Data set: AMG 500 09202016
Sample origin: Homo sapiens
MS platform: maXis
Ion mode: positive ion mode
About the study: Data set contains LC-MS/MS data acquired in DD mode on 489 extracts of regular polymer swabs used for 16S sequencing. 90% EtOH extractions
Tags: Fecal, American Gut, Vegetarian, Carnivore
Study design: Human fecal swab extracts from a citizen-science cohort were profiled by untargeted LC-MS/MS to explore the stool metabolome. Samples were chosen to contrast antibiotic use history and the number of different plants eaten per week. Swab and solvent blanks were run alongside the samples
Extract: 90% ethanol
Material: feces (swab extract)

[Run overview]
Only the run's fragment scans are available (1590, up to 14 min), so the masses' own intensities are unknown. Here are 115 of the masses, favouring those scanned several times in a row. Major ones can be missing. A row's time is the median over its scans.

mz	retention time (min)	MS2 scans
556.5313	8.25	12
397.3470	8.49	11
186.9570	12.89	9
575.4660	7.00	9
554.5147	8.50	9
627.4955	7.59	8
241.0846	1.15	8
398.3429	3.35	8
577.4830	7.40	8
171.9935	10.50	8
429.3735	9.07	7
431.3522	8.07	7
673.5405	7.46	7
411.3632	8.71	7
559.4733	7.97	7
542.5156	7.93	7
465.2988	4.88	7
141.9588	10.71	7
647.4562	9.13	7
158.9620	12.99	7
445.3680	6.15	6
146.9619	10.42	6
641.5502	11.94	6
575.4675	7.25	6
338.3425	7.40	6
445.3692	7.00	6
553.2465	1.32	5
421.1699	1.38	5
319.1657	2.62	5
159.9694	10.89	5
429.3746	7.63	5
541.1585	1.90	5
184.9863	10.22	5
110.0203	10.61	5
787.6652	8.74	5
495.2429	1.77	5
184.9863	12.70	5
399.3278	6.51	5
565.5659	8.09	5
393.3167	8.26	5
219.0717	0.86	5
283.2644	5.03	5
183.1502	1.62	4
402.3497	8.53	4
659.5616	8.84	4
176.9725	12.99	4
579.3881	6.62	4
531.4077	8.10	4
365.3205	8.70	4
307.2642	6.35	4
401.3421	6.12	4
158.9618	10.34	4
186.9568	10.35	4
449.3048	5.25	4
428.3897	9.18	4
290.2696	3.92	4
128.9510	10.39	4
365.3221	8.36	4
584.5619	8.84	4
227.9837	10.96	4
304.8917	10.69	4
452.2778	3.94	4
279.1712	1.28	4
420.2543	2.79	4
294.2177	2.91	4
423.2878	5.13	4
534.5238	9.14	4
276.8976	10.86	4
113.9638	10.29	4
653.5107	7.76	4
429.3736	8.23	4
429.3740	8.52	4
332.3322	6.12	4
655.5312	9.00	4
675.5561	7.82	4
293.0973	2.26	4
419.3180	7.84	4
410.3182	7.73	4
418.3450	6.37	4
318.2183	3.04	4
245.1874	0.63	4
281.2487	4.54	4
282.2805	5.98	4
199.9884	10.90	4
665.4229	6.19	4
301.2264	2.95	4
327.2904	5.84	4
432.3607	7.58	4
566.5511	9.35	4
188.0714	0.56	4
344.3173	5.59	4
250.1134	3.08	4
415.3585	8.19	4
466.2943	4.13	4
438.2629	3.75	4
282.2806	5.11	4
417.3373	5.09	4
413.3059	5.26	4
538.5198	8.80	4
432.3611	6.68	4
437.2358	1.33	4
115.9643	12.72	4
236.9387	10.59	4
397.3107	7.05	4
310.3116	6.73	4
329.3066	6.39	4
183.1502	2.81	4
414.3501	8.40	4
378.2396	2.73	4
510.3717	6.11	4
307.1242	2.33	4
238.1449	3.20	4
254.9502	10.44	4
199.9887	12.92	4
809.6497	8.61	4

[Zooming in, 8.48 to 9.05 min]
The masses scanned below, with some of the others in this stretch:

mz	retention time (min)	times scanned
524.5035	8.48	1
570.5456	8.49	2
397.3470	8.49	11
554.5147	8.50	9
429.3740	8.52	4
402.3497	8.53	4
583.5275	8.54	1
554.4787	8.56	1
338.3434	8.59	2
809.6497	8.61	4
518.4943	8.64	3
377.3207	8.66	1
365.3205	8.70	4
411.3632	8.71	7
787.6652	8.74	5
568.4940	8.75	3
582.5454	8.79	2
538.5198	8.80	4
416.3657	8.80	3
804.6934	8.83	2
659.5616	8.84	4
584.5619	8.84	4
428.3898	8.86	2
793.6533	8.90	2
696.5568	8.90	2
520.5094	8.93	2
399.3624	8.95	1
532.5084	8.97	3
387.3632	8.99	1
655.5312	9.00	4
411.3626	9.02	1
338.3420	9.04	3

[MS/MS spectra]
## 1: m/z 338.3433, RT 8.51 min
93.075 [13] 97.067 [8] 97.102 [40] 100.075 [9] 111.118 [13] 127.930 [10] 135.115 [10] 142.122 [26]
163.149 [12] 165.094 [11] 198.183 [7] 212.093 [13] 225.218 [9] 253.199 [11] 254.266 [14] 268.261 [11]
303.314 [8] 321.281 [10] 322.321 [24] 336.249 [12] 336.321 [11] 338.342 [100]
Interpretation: Likely formula C22H43NO ([M+H]+, ion C22H44NO+).

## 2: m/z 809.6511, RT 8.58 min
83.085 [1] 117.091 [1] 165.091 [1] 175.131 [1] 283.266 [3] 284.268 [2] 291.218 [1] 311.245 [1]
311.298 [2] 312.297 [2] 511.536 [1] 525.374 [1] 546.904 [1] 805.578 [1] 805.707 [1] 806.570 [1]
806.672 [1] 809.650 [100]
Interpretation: Best ion formula, uncertain: C46H90NaO9+. This ion alone may not settle the call.

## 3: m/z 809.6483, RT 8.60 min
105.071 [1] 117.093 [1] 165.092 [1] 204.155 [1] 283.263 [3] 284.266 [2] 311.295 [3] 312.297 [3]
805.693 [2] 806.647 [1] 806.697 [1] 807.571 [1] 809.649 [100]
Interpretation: Best ion formula, uncertain: C46H90NaO9+. This ion alone may not settle the call.

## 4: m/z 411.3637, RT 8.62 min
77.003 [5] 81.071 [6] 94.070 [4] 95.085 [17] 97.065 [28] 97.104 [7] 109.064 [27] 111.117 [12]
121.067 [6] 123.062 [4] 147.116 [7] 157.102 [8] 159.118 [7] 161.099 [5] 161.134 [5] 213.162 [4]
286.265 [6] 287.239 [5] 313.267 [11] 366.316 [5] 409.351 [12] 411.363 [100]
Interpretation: Best ion formula, uncertain: C29H47O+. Confidence 0.66. Class: Steroids and steroid derivatives.
Peak assignments:
81.071 = C6H9+
95.085 = C7H11+
97.065 = C6H9O+
109.064 = C7H9O+
111.117 = C8H15+
157.102 = C12H13+
159.118 = C12H15+
286.265 = C21H34+•
287.239 = C20H31O+
411.363 = C29H47O+ (precursor)
Structure candidates for C29H46O [M+H]+, most likely first:
10% Stigmasta-4,22-dien-3-one, CCC(C=CC(C)C1CCC2C3CCC4=CC(=O)CCC4(C)C3CCC12C)C(C)C
6% C=C(CCC(C)C1CCC2C3CCC4=CC(=O)CCC4(C)C3CCC12C)C(C)(C)C
6% C=C(C)C(C)(C)CCC(C)C1CCC2C3CCC4=CC(=O)CCC4(C)C3CCC12C
4% CCC(=CCC(C)C)C(C)C1CCC2C3CCC4=CC(=O)CCC4(C)C3CCC12C
74% something else

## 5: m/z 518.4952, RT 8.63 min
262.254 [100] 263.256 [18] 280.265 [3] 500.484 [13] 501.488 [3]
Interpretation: Ion formula C34H64NO2+; adduct and structure open. Confidence 1.00. Class: Sphingolipids.
Peak assignments:
262.254 = C18H32N+
500.484 = C34H62NO+

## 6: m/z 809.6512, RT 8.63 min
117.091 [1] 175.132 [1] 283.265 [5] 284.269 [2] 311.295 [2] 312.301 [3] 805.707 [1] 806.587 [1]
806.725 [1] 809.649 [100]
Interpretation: Best ion formula, uncertain: C46H90NaO9+. This ion alone may not settle the call.

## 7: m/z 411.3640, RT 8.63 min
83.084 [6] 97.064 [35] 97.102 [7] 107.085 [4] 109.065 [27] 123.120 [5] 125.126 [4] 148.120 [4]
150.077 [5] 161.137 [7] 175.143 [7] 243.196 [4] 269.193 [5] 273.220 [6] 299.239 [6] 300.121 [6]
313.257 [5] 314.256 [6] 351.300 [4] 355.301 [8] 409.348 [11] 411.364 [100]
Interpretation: Best ion formula, uncertain: C29H47O+. Confidence 0.81. Class: Steroids and steroid derivatives.
Peak assignments:
97.064 = C6H9O+
97.102 = C7H13+
107.085 = C8H11+
109.065 = C7H9O+
299.239 = C21H31O+
355.301 = C25H39O+
411.364 = C29H47O+ (precursor)
Structure candidates for C29H46O [M+H]+, most likely first:
11% Stigmasta-4,22-dien-3-one, CCC(C=CC(C)C1CCC2C3CCC4=CC(=O)CCC4(C)C3CCC12C)C(C)C
6% C=C(CCC(C)C1CCC2C3CCC4=CC(=O)CCC4(C)C3CCC12C)C(C)(C)C
5% CC=C(CCC(C)C1CCC2C3CCC4=CC(=O)CCC4(C)C3CCC12C)C(C)C
4% CCC1=CC2=CC(=O)CCC2(C)C2CCC3(C)C(C(C)CCCC(C)C)CCC3C12
4% C=C(C)C(C)(C)CCC(C)C1CCC2C3CCC4=CC(=O)CCC4(C)C3CCC12C
70% something else

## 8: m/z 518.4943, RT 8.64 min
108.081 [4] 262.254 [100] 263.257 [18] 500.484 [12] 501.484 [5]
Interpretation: Ion formula C34H64NO2+; adduct and structure open. Confidence 1.00.
Peak assignments:
262.254 = C18H32N+
500.484 = C34H62NO+

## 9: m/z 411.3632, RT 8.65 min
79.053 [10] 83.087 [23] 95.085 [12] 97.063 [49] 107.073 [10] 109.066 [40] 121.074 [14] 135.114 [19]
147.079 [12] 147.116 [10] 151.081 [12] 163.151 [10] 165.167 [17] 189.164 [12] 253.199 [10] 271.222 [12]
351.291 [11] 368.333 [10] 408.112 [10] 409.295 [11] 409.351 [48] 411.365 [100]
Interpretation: Best ion formula, uncertain: C29H47O+.

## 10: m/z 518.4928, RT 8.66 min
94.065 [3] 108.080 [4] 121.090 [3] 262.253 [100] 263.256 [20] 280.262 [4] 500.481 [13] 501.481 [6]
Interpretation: Ion formula C34H64NO2+; adduct and structure open. Confidence 1.00.
Peak assignments:
108.080 = C7H10N+
262.253 = C18H32N+
500.481 = C34H62NO+

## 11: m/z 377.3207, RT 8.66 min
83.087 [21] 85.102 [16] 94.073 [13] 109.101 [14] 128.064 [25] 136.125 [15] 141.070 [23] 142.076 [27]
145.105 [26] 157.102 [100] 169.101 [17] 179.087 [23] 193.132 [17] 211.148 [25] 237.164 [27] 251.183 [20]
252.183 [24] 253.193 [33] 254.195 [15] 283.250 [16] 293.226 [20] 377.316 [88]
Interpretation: Small ions: 157.102 C12H13+, 141.070 C11H9+, 109.101 C8H13+, 85.102 C6H13+.

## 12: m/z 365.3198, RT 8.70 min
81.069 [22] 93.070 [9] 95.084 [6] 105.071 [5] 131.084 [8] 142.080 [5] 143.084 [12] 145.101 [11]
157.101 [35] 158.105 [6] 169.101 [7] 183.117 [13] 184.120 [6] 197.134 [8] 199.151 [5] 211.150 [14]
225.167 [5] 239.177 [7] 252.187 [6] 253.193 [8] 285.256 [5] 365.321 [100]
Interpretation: Ion formula C27H41+; adduct and structure open. Confidence 0.93.
Peak assignments:
81.069 = C6H9+
93.070 = C7H9+
105.071 = C8H9+
145.101 = C11H13+
157.101 = C12H13+
169.101 = C13H13+
183.117 = C14H15+
197.134 = C15H17+
211.150 = C16H19+
252.187 = C19H24+•
365.321 = C27H41+ (precursor)

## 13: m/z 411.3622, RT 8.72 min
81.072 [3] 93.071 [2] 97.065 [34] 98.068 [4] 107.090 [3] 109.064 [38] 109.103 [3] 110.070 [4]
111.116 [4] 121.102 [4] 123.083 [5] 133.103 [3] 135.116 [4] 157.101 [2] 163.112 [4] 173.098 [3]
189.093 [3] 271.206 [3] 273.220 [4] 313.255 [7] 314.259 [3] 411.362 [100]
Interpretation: Likely formula C29H46O ([M+H]+, ion C29H47O+). Confidence 0.93.
Peak assignments:
93.071 = C7H9+
97.065 = C6H9O+
109.064 = C7H9O+
121.102 = C9H13+
157.101 = C12H13+
163.112 = C11H15O+
271.206 = C19H27O+
313.255 = C22H33O+
411.362 = C29H47O+ (precursor)
Structure candidates for C29H46O [M+H]+, most likely first:
21% Stigmasta-4,22-dien-3-one, CCC(C=CC(C)C1CCC2C3CCC4=CC(=O)CCC4(C)C3CCC12C)C(C)C
3% C=C(CCC(C)C1CCC2C3CCC4=CC(=O)CCC4(C)C3CCC12C)C(C)CC
76% something else

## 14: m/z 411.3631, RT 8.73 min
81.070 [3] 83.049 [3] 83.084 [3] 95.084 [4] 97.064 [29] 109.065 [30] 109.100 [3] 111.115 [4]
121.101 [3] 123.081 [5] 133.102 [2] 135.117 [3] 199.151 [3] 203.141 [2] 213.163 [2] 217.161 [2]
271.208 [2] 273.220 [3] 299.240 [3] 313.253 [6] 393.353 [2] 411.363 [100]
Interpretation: Likely formula C29H46O ([M+H]+, ion C29H47O+). Confidence 0.95.
Peak assignments:
81.070 = C6H9+
83.049 = C5H7O+
97.064 = C6H9O+
109.065 = C7H9O+
121.101 = C9H13+
123.081 = C8H11O+
133.102 = C10H13+
135.117 = C10H15+
213.163 = C16H21+
217.161 = C15H21O+
271.208 = C19H27O+
273.220 = C19H29O+
313.253 = C22H33O+
393.353 = C29H45+
411.363 = C29H47O+ (precursor)
Structure candidates for C29H46O [M+H]+, most likely first:
21% Stigmasta-4,22-dien-3-one, CCC(C=CC(C)C1CCC2C3CCC4=CC(=O)CCC4(C)C3CCC12C)C(C)C
3% C=C(CCC(C)C1CCC2C3CCC4=CC(=O)CCC4(C)C3CCC12C)C(C)CC
76% something else

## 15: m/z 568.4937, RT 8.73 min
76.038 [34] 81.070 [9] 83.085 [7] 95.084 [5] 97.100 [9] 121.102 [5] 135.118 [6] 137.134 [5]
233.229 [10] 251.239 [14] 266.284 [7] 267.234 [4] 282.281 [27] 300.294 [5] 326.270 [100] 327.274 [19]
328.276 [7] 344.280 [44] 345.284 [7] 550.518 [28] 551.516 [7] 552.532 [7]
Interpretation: [M+H]+ of C34H65NO5; a weak lead is CC(C)CCCCCCCCCCCC(=O)OC(CCCCCCCCCCCC(C)C)CC(=O)NCC(=O)O or something close to it. Confidence 0.54.
Peak assignments:
81.070 = C6H9+
83.085 = C6H11+
121.102 = C9H13+
135.118 = C10H15+
251.239 = C17H31O+
266.284 = C18H36N+
267.234 = C17H31O2+
282.281 = C18H36NO+
326.270 = C19H36NO3+
344.280 = C19H38NO4+

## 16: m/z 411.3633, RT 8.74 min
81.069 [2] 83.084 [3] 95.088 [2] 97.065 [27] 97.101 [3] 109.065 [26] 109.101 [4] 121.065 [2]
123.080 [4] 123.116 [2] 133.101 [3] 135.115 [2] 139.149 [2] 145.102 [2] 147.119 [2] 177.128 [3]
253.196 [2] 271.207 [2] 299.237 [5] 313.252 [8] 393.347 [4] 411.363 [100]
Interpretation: Likely formula C29H46O ([M+H]+, ion C29H47O+). Confidence 0.96.
Peak assignments:
81.069 = C6H9+
97.065 = C6H9O+
97.101 = C7H13+
109.065 = C7H9O+
109.101 = C8H13+
121.065 = C8H9O+
123.080 = C8H11O+
123.116 = C9H15+
133.101 = C10H13+
139.149 = C10H19+
145.102 = C11H13+
177.128 = C12H17O+
253.196 = C19H25+
271.207 = C19H27O+
299.237 = C21H31O+
313.252 = C22H33O+
411.363 = C29H47O+ (precursor)
Structure candidates for C29H46O [M+H]+, most likely first:
21% Stigmasta-4,22-dien-3-one, CCC(C=CC(C)C1CCC2C3CCC4=CC(=O)CCC4(C)C3CCC12C)C(C)C
3% C=C(CCC(C)C1CCC2C3CCC4=CC(=O)CCC4(C)C3CCC12C)C(C)CC
76% something else

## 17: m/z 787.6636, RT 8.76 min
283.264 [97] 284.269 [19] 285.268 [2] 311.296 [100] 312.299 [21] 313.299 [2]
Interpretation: [M+H]+ of C46H90O9; a weak lead is CCCCCCCCCCCCCCCCCC(=O)OCCOCCOCCOCCOCCOCCOC(=O)CCCCCCCCCCCCCCC or something close to it. Confidence 0.65.
Peak assignments:
283.264 = C18H35O2+
311.296 = C20H39O2+

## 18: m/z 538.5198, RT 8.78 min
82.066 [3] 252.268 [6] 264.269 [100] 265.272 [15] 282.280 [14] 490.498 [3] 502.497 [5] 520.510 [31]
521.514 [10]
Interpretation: Level 3: Cer 18:1;O2/16:0 | C34H67NO3 | [M+H]+.
Peak assignments:
252.268 = C17H34N+
264.269 = C18H34N+
282.280 = C18H36NO+
502.497 = C34H64NO+
520.510 = C34H66NO2+

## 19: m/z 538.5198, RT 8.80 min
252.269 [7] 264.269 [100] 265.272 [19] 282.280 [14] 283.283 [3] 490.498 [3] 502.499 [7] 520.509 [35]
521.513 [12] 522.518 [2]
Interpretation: ceramide; Cer 18:1;O2/16:0; C34H67NO3; [M+H]+.
Peak assignments:
252.269 = C17H34N+
264.269 = C18H34N+
282.280 = C18H36NO+
502.499 = C34H64NO+
520.509 = C34H66NO2+

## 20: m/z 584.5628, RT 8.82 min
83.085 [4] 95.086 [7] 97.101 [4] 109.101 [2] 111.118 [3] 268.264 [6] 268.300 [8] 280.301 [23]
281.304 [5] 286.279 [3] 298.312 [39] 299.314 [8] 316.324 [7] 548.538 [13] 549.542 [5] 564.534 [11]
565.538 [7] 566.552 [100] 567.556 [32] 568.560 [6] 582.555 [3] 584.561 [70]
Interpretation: Likely formula C36H73NO4 ([M+H]+, ion C36H74NO4+). Confidence 0.99.
Peak assignments:
95.086 = C7H11+
268.264 = C17H34NO+
268.300 = C18H38N+
280.301 = C19H38N+
298.312 = C19H40NO+
566.552 = C36H72NO3+

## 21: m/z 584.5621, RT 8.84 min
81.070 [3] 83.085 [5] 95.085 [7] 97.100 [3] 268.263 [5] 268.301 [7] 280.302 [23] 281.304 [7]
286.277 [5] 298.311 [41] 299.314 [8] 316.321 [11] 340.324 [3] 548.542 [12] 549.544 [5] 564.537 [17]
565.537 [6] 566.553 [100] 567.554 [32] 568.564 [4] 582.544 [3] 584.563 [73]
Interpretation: Likely formula C36H73NO4 ([M+H]+, ion C36H74NO4+). Confidence 0.99. Class: Sphingolipids.
Peak assignments:
83.085 = C6H11+
95.085 = C7H11+
268.263 = C17H34NO+
268.301 = C18H38N+
280.302 = C19H38N+
298.311 = C19H40NO+
316.321 = C19H42NO2+
548.542 = C36H70NO2+
566.553 = C36H72NO3+
584.563 = C36H74NO4+ (precursor)

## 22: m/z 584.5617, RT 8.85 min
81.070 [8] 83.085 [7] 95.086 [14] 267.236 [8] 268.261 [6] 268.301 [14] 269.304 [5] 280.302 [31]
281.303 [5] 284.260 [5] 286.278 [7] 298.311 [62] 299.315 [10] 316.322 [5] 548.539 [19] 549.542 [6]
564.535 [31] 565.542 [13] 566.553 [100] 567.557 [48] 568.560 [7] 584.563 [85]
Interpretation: Likely formula C36H73NO4 ([M+H]+, ion C36H74NO4+). Confidence 0.97.
Peak assignments:
81.070 = C6H9+
83.085 = C6H11+
95.086 = C7H11+
268.301 = C18H38N+
280.302 = C19H38N+
284.260 = C17H34NO2+
298.311 = C19H40NO+
316.322 = C19H42NO2+
548.539 = C36H70NO2+
566.553 = C36H72NO3+
584.563 = C36H74NO4+ (precursor)

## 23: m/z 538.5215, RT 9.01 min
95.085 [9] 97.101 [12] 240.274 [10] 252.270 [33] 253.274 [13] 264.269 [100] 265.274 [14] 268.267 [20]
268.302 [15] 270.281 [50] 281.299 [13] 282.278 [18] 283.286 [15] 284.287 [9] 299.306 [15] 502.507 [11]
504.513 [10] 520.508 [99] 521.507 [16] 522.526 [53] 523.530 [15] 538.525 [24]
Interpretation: Cer 18:1;O2/16:0, C34H67NO3, [M+H]+; ceramide by its class-specific fragments.
Peak assignments:
95.085 = C7H11+
97.101 = C7H13+
252.270 = C17H34N+
264.269 = C18H34N+
268.302 = C18H38N+
270.281 = C17H36NO+
520.508 = C34H66NO2+

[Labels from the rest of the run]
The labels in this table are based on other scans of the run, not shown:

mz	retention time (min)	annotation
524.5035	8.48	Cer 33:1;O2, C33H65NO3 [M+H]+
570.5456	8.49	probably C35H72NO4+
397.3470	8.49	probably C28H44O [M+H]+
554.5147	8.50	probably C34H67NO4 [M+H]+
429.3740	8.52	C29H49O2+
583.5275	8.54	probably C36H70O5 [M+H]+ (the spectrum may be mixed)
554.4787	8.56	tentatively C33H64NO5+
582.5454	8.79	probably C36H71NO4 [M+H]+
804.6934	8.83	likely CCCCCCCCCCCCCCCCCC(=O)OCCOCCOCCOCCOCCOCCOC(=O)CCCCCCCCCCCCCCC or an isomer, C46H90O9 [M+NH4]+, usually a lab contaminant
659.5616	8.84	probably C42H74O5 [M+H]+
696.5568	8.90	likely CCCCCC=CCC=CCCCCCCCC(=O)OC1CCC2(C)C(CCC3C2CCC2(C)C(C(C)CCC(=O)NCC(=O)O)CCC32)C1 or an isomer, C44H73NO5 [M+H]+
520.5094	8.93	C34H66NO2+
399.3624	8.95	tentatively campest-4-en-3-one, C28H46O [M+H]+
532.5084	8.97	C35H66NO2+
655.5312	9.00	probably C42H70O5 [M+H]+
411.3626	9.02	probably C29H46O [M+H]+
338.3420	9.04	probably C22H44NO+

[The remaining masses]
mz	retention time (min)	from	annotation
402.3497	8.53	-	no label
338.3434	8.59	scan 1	probably C22H43NO [M+H]+
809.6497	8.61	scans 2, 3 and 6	tentatively C46H90NaO9+
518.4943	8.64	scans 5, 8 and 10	C34H64NO2+
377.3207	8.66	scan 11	no label
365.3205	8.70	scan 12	C27H41+
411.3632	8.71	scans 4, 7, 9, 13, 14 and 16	probably C29H46O [M+H]+
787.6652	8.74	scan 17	tentatively CCCCCCCCCCCCCCCCCC(=O)OCCOCCOCCOCCOCCOCCOC(=O)CCCCCCCCCCCCCCC or an isomer, C46H90O9 [M+H]+, usually a lab contaminant
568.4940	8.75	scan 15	tentatively CC(C)CCCCCCCCCCCC(=O)OC(CCCCCCCCCCCC(C)C)CC(=O)NCC(=O)O or an isomer, C34H65NO5 [M+H]+
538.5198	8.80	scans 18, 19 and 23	Cer 18:1;O2/16:0, C34H67NO3 [M+H]+
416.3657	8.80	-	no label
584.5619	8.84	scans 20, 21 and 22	probably C36H73NO4 [M+H]+
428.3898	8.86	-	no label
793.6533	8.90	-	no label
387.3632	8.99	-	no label